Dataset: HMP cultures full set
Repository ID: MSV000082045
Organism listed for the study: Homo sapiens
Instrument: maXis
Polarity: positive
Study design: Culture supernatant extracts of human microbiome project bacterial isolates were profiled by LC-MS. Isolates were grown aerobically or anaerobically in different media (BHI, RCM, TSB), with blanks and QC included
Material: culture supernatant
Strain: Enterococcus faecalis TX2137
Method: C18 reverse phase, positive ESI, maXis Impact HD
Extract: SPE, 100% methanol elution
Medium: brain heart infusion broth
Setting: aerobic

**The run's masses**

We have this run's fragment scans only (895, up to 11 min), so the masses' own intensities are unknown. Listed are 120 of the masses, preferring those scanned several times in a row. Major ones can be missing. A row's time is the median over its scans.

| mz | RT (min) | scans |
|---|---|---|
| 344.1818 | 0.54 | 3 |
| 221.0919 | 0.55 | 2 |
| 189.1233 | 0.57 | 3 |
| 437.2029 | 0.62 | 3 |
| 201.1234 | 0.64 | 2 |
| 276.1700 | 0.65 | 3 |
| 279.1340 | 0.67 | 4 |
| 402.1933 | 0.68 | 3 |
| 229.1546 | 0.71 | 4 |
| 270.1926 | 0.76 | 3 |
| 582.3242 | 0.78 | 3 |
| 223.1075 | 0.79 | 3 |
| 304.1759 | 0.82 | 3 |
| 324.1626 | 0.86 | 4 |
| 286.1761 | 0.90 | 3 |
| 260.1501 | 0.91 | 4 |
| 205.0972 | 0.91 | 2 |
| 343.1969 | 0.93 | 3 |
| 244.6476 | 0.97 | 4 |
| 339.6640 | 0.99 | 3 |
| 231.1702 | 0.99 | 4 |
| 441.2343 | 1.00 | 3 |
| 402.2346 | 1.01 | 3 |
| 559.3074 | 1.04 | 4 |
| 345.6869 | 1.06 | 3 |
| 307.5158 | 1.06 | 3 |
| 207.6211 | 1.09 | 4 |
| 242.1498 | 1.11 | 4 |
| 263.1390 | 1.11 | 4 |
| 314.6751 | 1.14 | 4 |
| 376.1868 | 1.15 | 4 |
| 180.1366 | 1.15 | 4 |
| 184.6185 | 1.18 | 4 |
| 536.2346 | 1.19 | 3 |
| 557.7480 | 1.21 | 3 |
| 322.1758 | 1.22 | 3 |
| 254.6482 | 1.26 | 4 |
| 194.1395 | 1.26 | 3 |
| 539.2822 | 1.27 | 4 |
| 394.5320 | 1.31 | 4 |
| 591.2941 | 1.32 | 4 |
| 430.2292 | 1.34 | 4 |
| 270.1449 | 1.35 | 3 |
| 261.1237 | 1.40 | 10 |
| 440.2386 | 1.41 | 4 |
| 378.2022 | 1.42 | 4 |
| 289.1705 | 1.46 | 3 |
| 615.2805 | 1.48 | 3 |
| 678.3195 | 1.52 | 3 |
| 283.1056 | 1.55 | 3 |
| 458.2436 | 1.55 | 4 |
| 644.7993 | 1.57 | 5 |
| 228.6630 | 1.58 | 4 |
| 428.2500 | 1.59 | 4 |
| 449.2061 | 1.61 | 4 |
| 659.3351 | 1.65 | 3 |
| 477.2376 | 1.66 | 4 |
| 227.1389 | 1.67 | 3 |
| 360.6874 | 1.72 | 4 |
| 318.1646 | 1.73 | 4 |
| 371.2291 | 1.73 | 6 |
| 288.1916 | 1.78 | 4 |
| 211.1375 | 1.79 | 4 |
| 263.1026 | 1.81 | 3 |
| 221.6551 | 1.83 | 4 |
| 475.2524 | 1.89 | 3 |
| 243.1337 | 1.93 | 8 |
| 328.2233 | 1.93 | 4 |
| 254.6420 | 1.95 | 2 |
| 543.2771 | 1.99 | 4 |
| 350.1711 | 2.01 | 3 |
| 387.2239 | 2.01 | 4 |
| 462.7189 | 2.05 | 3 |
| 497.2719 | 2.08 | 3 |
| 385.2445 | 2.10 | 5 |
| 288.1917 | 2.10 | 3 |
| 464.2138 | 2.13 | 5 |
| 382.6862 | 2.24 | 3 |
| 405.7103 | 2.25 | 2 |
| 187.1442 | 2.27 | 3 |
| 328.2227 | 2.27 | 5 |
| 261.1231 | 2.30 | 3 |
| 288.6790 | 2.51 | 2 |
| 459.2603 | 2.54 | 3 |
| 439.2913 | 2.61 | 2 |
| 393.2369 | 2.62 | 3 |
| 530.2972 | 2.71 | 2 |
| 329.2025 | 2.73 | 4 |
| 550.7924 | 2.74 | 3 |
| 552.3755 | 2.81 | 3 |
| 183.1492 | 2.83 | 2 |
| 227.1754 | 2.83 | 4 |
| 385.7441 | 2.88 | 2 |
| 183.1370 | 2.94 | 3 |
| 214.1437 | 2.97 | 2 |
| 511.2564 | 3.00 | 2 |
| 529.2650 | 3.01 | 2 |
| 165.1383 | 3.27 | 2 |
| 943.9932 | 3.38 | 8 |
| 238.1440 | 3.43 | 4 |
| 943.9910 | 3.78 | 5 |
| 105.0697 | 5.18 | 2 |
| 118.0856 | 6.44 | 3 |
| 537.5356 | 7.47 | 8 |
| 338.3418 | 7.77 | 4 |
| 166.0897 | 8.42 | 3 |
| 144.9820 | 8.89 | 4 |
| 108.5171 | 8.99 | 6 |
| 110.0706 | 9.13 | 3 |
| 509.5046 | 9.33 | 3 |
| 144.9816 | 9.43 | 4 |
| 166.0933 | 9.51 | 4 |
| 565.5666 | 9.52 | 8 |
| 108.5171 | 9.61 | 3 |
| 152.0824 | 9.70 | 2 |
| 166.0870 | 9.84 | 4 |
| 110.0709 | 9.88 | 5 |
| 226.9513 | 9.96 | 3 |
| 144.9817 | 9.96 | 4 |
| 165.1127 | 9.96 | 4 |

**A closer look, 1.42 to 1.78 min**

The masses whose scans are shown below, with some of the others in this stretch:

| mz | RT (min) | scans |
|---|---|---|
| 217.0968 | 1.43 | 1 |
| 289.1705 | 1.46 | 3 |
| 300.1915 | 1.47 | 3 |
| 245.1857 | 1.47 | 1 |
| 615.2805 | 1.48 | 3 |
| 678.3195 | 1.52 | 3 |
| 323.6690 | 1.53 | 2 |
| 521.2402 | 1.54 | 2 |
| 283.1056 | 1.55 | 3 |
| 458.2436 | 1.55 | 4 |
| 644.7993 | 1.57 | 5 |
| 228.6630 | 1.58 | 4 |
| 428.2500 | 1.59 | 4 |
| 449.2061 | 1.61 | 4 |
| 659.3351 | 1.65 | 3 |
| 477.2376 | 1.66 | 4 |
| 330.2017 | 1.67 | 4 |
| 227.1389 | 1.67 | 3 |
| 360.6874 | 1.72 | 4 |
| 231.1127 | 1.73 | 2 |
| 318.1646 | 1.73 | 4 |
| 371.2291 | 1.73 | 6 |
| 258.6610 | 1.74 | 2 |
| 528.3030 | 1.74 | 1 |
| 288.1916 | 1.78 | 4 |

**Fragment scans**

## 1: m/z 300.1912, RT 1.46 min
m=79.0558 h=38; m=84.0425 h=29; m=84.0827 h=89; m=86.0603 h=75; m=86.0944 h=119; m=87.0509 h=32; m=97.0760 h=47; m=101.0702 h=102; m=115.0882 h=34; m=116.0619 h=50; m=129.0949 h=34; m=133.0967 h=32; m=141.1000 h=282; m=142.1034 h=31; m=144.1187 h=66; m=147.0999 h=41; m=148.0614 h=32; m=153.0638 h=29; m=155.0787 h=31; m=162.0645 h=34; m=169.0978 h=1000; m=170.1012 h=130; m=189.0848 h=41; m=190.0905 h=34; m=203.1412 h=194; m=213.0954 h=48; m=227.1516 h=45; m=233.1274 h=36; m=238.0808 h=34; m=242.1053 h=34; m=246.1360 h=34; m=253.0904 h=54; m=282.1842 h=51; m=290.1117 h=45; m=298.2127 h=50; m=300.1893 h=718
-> Tentative composition C14H26N3O4+. (p = 0.61).
Peak assignments:
86.0603 C4H8NO+
97.0760 C5H9N2+
101.0702 C4H9N2O+
169.0978 C8H13N2O2+
203.1412 C12H17N3+•
300.1893 precursor
Ranked candidates for C14H25N3O4 [M+H]+:
0.18 Pro-Ala-Ile, CCC(C)C(NC(=O)C(C)NC(=O)C1CCCN1)C(=O)O
0.03 CC1OC(=O)C(C(C)C)N(C)C(=O)C(CCCN)NC1=O (in silico)
0.79 other

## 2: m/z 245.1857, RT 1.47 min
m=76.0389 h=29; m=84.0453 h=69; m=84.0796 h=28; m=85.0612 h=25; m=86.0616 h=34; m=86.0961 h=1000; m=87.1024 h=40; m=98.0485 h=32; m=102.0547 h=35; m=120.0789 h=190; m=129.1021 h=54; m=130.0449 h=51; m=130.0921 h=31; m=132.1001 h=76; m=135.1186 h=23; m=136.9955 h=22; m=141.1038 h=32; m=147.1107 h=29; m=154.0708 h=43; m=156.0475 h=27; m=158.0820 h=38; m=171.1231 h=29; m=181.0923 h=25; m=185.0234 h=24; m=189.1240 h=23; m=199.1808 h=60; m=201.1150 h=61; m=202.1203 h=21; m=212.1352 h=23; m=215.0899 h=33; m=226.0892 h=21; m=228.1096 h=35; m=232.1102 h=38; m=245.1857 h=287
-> Ion C12H25N2O3+, likely [M+H]+ of C12H24N2O3; structure open. This scan alone may not settle the call. (p = 0.85).
Peak assignments:
84.0453 C4H6NO+
86.0961 C5H12N+
129.1021 C6H13N2O+
199.1808 C11H23N2O+
245.1857 precursor
Ranked candidates for C12H24N2O3 [M+H]+:
0.23 Leucylleucine, CC(C)CC(N)C(=O)NC(CC(C)C)C(=O)O
0.09 H-Leu-Ile-OH, CCC(C)C(NC(=O)C(N)CC(C)C)C(=O)O
0.03 H-Ile-Leu-OH, CCC(C)C(N)C(=O)NC(CC(C)C)C(=O)O
0.65 other

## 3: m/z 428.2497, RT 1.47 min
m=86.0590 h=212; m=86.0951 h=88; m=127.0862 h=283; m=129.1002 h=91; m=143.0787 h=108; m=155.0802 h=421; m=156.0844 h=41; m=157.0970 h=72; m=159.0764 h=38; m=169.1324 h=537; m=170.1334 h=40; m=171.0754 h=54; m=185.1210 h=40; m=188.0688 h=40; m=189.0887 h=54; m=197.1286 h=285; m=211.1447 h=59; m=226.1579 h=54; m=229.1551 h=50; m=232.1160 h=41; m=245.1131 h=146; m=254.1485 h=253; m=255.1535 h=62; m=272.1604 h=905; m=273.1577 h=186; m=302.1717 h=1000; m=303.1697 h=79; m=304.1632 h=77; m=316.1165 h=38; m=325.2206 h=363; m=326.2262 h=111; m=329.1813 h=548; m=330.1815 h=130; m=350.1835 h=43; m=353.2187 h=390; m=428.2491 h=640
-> [M+H]+ of C19H33N5O6; a weak lead is CC(C)C(N)C(=O)N1CCCC1C(=O)NCC(=O)NC(C(=O)NCC(=O)O)C(C)C or something close to it. (p = 0.51). Likely class: Polypeptides.
Peak assignments:
86.0590 C4H8NO+
86.0951 C5H12N+
127.0862 C6H11N2O+
155.0802 C7H11N2O2+
157.0970 C7H13N2O2+
169.1324 C9H17N2O+
171.0754 C7H11N2O3+
197.1286 C10H17N2O2+
211.1447 C11H19N2O2+
226.1579 C16H20N+
229.1551 C11H21N2O3+
245.1131 C10H17N2O5+
254.1485 C12H20N3O3+
272.1604 C12H22N3O4+
273.1577 C16H21N2O2+
303.1697 C17H23N2O3+
304.1632 C16H22N3O3+
329.1813 C14H25N4O5+
330.1815 C18H24N3O3+
350.1835 C16H24N5O4+
353.2187 C17H29N4O4+
428.2491 precursor
Ranked candidates for C19H33N5O6 [M+H]+:
0.18 CC(C)C(N)C(=O)N1CCCC1C(=O)NCC(=O)NC(C(=O)NCC(=O)O)C(C)C
0.06 CC(C)C(N)C(=O)NCC(=O)N1CCCC1C(=O)NC(C(=O)NCC(=O)O)C(C)C (in silico)
0.76 other

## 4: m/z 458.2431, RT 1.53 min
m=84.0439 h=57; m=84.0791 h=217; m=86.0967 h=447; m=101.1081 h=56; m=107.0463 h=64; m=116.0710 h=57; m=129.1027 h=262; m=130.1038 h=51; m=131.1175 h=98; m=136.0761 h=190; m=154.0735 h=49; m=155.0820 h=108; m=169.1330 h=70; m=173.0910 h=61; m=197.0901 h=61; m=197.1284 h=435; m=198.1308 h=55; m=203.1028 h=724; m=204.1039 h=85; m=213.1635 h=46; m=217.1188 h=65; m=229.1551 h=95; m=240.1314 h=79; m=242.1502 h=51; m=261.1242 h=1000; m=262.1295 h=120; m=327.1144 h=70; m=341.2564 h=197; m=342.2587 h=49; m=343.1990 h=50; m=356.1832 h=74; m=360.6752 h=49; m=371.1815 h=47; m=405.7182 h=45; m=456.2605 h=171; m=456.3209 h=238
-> Low-mass fragments fit 136.0761 C8H10NO+, 129.1027 C6H13N2O+, 116.0710 C5H10NO2+, 101.1081 C5H13N2+, 86.0967 C5H12N+, 84.0439 C4H6NO+.

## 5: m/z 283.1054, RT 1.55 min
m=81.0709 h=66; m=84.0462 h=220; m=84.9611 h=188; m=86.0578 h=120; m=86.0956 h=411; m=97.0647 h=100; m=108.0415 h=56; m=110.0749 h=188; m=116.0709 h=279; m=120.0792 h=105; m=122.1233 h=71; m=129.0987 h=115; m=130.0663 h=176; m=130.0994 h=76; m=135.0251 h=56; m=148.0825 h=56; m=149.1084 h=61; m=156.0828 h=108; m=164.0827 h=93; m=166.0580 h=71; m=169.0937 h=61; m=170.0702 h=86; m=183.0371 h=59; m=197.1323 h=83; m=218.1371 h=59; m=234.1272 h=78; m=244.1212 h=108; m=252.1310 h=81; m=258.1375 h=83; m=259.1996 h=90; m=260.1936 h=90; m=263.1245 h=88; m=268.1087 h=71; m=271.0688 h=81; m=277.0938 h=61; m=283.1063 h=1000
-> The ion is C14H16N2NaO3+. Another ion of the same compound would help confirm this.

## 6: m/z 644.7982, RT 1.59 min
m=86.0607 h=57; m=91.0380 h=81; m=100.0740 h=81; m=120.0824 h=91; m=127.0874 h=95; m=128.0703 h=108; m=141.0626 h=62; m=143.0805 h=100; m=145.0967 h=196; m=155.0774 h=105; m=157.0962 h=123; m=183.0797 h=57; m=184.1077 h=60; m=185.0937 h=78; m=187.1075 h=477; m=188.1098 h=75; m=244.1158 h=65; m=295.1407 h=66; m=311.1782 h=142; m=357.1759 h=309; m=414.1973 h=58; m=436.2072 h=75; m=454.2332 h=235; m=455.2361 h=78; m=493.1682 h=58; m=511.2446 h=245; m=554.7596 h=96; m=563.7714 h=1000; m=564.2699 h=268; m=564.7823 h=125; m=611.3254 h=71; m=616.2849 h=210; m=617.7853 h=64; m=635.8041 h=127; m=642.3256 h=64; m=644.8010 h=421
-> Low-mass fragments fit 127.0874 C6H11N2O+, 91.0380 C3H7O3+, 86.0607 C4H8NO+.

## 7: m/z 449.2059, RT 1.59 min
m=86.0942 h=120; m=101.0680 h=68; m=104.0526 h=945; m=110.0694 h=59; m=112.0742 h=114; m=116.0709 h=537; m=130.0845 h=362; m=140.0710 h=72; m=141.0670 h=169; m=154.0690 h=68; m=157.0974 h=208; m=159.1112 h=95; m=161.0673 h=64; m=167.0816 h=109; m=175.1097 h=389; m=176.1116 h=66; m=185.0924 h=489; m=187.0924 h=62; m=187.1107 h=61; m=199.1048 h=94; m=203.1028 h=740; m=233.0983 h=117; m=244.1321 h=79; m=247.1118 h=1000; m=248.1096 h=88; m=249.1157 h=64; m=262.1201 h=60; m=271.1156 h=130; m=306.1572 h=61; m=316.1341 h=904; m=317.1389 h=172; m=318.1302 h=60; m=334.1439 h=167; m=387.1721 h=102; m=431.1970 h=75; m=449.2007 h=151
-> Likely CSCCC(NC(=O)C(NC(=O)C(N)C(C)O)C(C)O)C(=O)N1CCCC1C(=O)O or a close isomer (C18H32N4O7S, [M+H]+). (p = 0.77).
Peak assignments:
104.0526 C4H10NS+
116.0709 C5H10NO2+
140.0710 C7H10NO2+
157.0974 C7H13N2O2+
159.1112 C7H15N2O2+
161.0673 C4H9N4O3+
167.0816 C8H11N2O2+
175.1097 C10H13N3+•
185.0924 C8H13N2O3+
187.1107 C13H15O+
203.1028 C8H15N2O4+
233.0983 C14H17OS+
244.1321 C15H18NO2+
247.1118 C10H19N2O3S+
262.1201 C10H20N3O3S+
431.1970 C18H31N4O6S+
449.2007 precursor

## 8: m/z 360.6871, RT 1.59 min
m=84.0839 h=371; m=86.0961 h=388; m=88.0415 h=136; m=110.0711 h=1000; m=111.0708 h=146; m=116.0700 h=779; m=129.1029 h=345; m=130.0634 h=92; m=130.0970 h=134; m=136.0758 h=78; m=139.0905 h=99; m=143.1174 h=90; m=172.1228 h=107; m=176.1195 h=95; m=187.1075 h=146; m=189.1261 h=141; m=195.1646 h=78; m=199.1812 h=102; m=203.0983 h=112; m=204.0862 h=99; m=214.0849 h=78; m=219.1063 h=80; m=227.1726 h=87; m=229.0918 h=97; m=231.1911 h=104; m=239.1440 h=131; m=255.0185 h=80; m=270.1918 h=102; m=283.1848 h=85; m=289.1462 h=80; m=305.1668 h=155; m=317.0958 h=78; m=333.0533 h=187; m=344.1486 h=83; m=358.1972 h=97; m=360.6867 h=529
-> Low-mass fragments fit 129.1029 C6H13N2O+, 116.0700 C5H10NO2+, 86.0961 C5H12N+.

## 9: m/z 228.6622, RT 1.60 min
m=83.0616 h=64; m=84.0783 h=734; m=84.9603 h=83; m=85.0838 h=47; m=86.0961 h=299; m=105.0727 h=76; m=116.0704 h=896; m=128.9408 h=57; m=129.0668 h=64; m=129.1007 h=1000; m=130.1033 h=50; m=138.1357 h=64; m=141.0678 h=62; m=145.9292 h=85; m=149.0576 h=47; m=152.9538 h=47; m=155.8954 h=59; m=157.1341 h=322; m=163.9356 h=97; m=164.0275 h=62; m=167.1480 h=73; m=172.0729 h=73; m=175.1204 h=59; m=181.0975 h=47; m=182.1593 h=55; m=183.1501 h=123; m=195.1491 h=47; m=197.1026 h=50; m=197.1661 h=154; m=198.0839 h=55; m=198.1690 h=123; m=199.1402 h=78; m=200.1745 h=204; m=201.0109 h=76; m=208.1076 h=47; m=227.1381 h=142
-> No annotation.

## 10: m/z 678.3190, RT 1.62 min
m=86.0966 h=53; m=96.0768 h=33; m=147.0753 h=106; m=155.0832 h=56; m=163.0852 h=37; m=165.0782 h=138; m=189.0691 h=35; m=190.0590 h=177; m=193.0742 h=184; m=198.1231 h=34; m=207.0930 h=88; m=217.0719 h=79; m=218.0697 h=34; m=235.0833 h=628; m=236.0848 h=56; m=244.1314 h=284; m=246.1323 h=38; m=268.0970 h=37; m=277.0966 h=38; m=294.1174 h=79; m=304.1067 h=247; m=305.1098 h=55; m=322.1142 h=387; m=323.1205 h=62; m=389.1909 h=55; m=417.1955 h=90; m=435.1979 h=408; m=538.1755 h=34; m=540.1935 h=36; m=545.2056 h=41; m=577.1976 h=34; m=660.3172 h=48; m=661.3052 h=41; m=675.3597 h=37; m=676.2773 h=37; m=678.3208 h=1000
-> Tentative composition C29H44N9O10+. (p = 0.84).
Peak assignments:
86.0966 C5H12N+
147.0753 C5H11N2O3+
165.0782 C9H11NO2+•
189.0691 C15H9+
193.0742 C13H9N2+
198.1231 C9H16N3O2+
217.0719 C10H9N4O2+
218.0697 C14H8N3+
246.1323 C11H20NO5+
268.0970 C16H14NO3+
545.2056 C23H29N8O8+
577.1976 C23H29N8O10+
678.3208 precursor

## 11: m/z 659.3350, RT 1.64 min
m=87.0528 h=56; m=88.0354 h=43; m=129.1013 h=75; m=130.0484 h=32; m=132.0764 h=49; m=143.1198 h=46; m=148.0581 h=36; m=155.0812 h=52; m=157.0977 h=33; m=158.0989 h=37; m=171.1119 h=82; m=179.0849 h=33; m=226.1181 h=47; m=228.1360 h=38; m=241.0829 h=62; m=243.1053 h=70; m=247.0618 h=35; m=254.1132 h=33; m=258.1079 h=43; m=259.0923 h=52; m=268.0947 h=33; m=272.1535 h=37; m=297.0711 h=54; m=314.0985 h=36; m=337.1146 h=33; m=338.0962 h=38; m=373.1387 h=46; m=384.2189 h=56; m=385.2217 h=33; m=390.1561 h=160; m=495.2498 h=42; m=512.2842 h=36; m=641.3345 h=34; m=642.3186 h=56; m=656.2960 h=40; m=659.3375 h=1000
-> Ion C27H47N8O11+, likely [M+H]+ of C27H46N8O11; structure open. This scan alone may not settle the call. (p = 0.86).
Peak assignments:
129.1013 C6H13N2O+
132.0764 C4H10N3O2+
155.0812 C7H11N2O2+
157.0977 C7H13N2O2+
171.1119 C8H15N2O2+
179.0849 C14H11+
226.1181 C10H16N3O3+
373.1387 C16H23NO9+•
659.3375 precursor

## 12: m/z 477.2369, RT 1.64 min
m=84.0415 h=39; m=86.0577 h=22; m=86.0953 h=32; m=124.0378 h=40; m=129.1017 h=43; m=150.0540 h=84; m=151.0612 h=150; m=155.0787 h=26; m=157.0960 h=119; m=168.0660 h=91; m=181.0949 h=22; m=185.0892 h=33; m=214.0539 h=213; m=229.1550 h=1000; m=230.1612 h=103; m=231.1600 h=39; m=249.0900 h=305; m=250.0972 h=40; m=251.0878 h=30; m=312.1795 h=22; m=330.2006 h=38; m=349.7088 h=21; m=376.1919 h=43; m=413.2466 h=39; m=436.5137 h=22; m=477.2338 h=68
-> Ion C20H37N4O7S+, likely [M+H]+ of C20H36N4O7S; structure open. (p = 0.89).
Peak assignments:
129.1017 C6H13N2O+
150.0540 C8H8NO2+
151.0612 C6H7N4O+
157.0960 C7H13N2O2+
168.0660 C8H10NO3+
229.1550 C11H21N2O3+
250.0972 C15H12N3O+
477.2338 precursor
Ranked candidates for C20H36N4O7S [M+H]+:
0.08 CCC(C)C(NC(=O)C1CCCN1C(=O)C(CCS(C)=O)NC(=O)C(N)C(C)O)C(=O)O (in silico)
0.03 CC(C)CC(NC(=O)C1CCCN1C(=O)C(CCS(C)=O)NC(=O)C(N)C(C)O)C(=O)O (in silico)
0.89 other

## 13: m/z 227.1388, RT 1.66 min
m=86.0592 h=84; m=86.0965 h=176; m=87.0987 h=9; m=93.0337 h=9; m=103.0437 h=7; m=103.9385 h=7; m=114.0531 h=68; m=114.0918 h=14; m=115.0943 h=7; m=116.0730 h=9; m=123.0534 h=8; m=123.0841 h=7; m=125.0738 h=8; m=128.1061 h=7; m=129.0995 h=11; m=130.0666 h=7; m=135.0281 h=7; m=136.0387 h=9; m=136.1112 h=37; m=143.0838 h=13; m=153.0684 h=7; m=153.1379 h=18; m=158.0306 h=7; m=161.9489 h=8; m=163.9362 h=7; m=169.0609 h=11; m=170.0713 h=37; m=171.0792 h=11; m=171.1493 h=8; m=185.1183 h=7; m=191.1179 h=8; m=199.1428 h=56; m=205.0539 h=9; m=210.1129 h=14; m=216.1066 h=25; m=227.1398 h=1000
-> Ion C11H19N2O3+, likely [M+H]+ of C11H18N2O3; structure open. (p = 0.95). Likely class: Carboxylic acids and derivatives.
Peak assignments:
86.0592 C4H8NO+
86.0965 C5H12N+
93.0337 C6H5O+
114.0918 C6H12NO+
136.1112 C9H14N+
153.1379 C9H17N2+
169.0609 C7H9N2O3+
171.1493 C9H19N2O+
191.1179 C11H15N2O+
199.1428 C10H19N2O2+
210.1129 C11H16NO3+
227.1398 precursor
Ranked candidates for C11H18N2O3 [M+H]+:
0.08 CCC(C)C1NC(=O)C2CC(O)CN2C1=O
0.06 cyclo(L-Leu-L-4-Hyp), CC(C)CC1NC(=O)C2CC(O)CN2C1=O
0.86 other

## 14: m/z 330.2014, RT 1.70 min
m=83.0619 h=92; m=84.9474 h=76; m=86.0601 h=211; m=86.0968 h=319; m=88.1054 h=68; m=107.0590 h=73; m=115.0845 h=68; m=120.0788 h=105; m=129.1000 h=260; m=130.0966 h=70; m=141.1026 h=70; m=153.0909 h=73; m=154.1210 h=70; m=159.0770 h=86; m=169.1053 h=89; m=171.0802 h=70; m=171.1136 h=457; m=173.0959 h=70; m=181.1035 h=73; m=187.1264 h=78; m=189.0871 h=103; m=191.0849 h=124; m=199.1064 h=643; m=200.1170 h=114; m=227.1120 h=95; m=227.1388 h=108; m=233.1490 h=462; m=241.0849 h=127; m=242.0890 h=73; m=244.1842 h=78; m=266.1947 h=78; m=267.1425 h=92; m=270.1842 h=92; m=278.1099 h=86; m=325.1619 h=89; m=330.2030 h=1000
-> Ion C15H28N3O5+, likely [M+H]+ of C15H27N3O5; structure open. (p = 0.77).
Peak assignments:
86.0601 C4H8NO+
86.0968 C5H12N+
107.0590 C6H7N2+
130.0966 C5H12N3O+
141.1026 C7H13N2O+
153.0909 C9H13O2+
159.0770 C6H11N2O3+
171.0802 C12H11O+
171.1136 C8H15N2O2+
173.0959 C12H13O+
189.0871 C7H13N2O4+
199.1064 C9H15N2O3+
200.1170 C12H14N3+
227.1388 C11H19N2O3+
233.1490 C10H21N2O4+
242.0890 C10H14N2O5+•
330.2030 precursor

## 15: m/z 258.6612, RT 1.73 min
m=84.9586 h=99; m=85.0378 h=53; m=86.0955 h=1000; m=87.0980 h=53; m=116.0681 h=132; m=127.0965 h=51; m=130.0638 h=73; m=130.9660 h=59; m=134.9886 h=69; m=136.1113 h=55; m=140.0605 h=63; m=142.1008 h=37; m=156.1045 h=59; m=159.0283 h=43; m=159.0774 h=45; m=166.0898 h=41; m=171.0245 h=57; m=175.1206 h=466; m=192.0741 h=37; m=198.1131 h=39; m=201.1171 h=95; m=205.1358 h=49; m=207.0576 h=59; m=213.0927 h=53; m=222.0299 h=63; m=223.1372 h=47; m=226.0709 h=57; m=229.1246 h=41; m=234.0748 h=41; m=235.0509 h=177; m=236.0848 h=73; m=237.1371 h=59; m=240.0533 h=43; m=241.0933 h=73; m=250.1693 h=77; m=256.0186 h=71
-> No annotation.

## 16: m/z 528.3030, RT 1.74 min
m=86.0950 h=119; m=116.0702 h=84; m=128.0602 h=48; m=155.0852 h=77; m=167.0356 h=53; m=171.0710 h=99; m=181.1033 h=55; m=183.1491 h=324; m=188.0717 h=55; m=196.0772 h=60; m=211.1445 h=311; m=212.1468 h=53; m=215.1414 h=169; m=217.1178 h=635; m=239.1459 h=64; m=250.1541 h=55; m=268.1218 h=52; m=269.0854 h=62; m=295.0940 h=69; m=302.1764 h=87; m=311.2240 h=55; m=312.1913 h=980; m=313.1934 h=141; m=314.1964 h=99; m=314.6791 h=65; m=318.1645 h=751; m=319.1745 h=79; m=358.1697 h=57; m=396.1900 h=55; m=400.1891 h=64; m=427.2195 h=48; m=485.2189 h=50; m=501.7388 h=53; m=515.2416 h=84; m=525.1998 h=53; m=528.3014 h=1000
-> Tentative composition C24H42N5O8+. (p = 0.58).
Peak assignments:
86.0950 C5H12N+
116.0702 C5H10NO2+
155.0852 C12H11+
183.1491 C10H19N2O+
211.1445 C11H19N2O2+
217.1178 C9H17N2O4+
250.1541 C13H20N3O2+
295.0940 C13H15N2O6+
312.1913 C15H26N3O4+
318.1645 C13H24N3O6+
358.1697 C14H24N5O6+
396.1900 C22H26N3O4+
427.2195 C19H31N4O7+
528.3014 precursor

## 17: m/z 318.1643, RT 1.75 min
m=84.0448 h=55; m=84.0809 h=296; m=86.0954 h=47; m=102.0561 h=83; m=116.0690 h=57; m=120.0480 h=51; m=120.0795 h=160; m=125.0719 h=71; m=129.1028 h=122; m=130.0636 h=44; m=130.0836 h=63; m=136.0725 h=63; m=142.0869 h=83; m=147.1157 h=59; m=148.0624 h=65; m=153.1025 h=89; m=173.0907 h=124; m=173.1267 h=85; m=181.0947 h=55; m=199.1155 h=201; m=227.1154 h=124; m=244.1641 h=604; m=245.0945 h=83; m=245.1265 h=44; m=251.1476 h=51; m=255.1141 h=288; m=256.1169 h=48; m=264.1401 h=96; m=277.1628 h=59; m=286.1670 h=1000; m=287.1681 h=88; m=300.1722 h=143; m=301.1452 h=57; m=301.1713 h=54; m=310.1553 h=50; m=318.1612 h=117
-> Tentative composition C13H24N3O6+. This scan alone may not settle the call.

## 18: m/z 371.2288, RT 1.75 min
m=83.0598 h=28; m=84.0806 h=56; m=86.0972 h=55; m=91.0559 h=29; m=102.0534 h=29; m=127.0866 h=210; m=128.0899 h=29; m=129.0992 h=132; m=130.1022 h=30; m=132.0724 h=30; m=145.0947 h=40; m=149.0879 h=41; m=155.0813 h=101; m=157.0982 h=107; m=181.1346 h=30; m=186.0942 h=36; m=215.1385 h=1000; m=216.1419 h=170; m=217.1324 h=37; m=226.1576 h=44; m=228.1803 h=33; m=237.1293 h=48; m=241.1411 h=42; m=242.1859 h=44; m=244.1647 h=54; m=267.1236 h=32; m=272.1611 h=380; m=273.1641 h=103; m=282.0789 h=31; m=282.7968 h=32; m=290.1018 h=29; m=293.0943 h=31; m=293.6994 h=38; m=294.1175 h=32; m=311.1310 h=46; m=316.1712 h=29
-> Tentative composition C17H31N4O5+. (p = 0.85).
Peak assignments:
84.0806 C5H10N+
86.0972 C5H12N+
127.0866 C6H11N2O+
155.0813 C7H11N2O2+
215.1385 C10H19N2O3+
226.1576 C16H20N+
242.1859 C12H24N3O2+
244.1647 C11H22N3O3+

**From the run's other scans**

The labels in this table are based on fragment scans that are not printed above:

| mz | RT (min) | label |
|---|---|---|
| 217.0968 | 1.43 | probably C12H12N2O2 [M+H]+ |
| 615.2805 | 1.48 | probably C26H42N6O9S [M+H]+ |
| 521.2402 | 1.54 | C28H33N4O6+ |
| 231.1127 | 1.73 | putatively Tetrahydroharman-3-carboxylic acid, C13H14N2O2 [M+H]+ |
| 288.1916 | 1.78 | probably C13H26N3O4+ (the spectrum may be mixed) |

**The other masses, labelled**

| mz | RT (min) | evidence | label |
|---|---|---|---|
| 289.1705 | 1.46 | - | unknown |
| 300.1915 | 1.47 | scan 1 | tentatively C14H26N3O4+ |
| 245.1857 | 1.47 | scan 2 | probably C12H24N2O3 [M+H]+ |
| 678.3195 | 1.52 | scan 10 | tentatively C29H44N9O10+ |
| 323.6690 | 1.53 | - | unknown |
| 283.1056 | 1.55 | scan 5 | probably C14H16N2NaO3+ |
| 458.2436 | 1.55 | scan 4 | unknown |
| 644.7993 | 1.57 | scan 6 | unknown |
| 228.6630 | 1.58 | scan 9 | unknown |
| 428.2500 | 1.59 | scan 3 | tentatively CC(C)C(N)C(=O)N1CCCC1C(=O)NCC(=O)NC(C(=O)NCC(=O)O)C(C)C or an isomer, C19H33N5O6 [M+H]+ |
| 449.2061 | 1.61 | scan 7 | likely CSCCC(NC(=O)C(NC(=O)C(N)C(C)O)C(C)O)C(=O)N1CCCC1C(=O)O or an isomer, C18H32N4O7S [M+H]+ |
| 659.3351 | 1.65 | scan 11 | probably C27H46N8O11 [M+H]+ |
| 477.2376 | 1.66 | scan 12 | probably C20H36N4O7S [M+H]+ |
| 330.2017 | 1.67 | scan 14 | probably C15H27N3O5 [M+H]+ |
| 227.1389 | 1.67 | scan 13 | probably C11H18N2O3 [M+H]+ |
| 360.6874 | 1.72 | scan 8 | unknown |
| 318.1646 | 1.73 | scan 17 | tentatively C13H24N3O6+ |
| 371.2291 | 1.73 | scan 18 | tentatively C17H31N4O5+ |
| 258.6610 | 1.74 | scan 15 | unknown |
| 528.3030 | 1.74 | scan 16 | tentatively C24H42N5O8+ |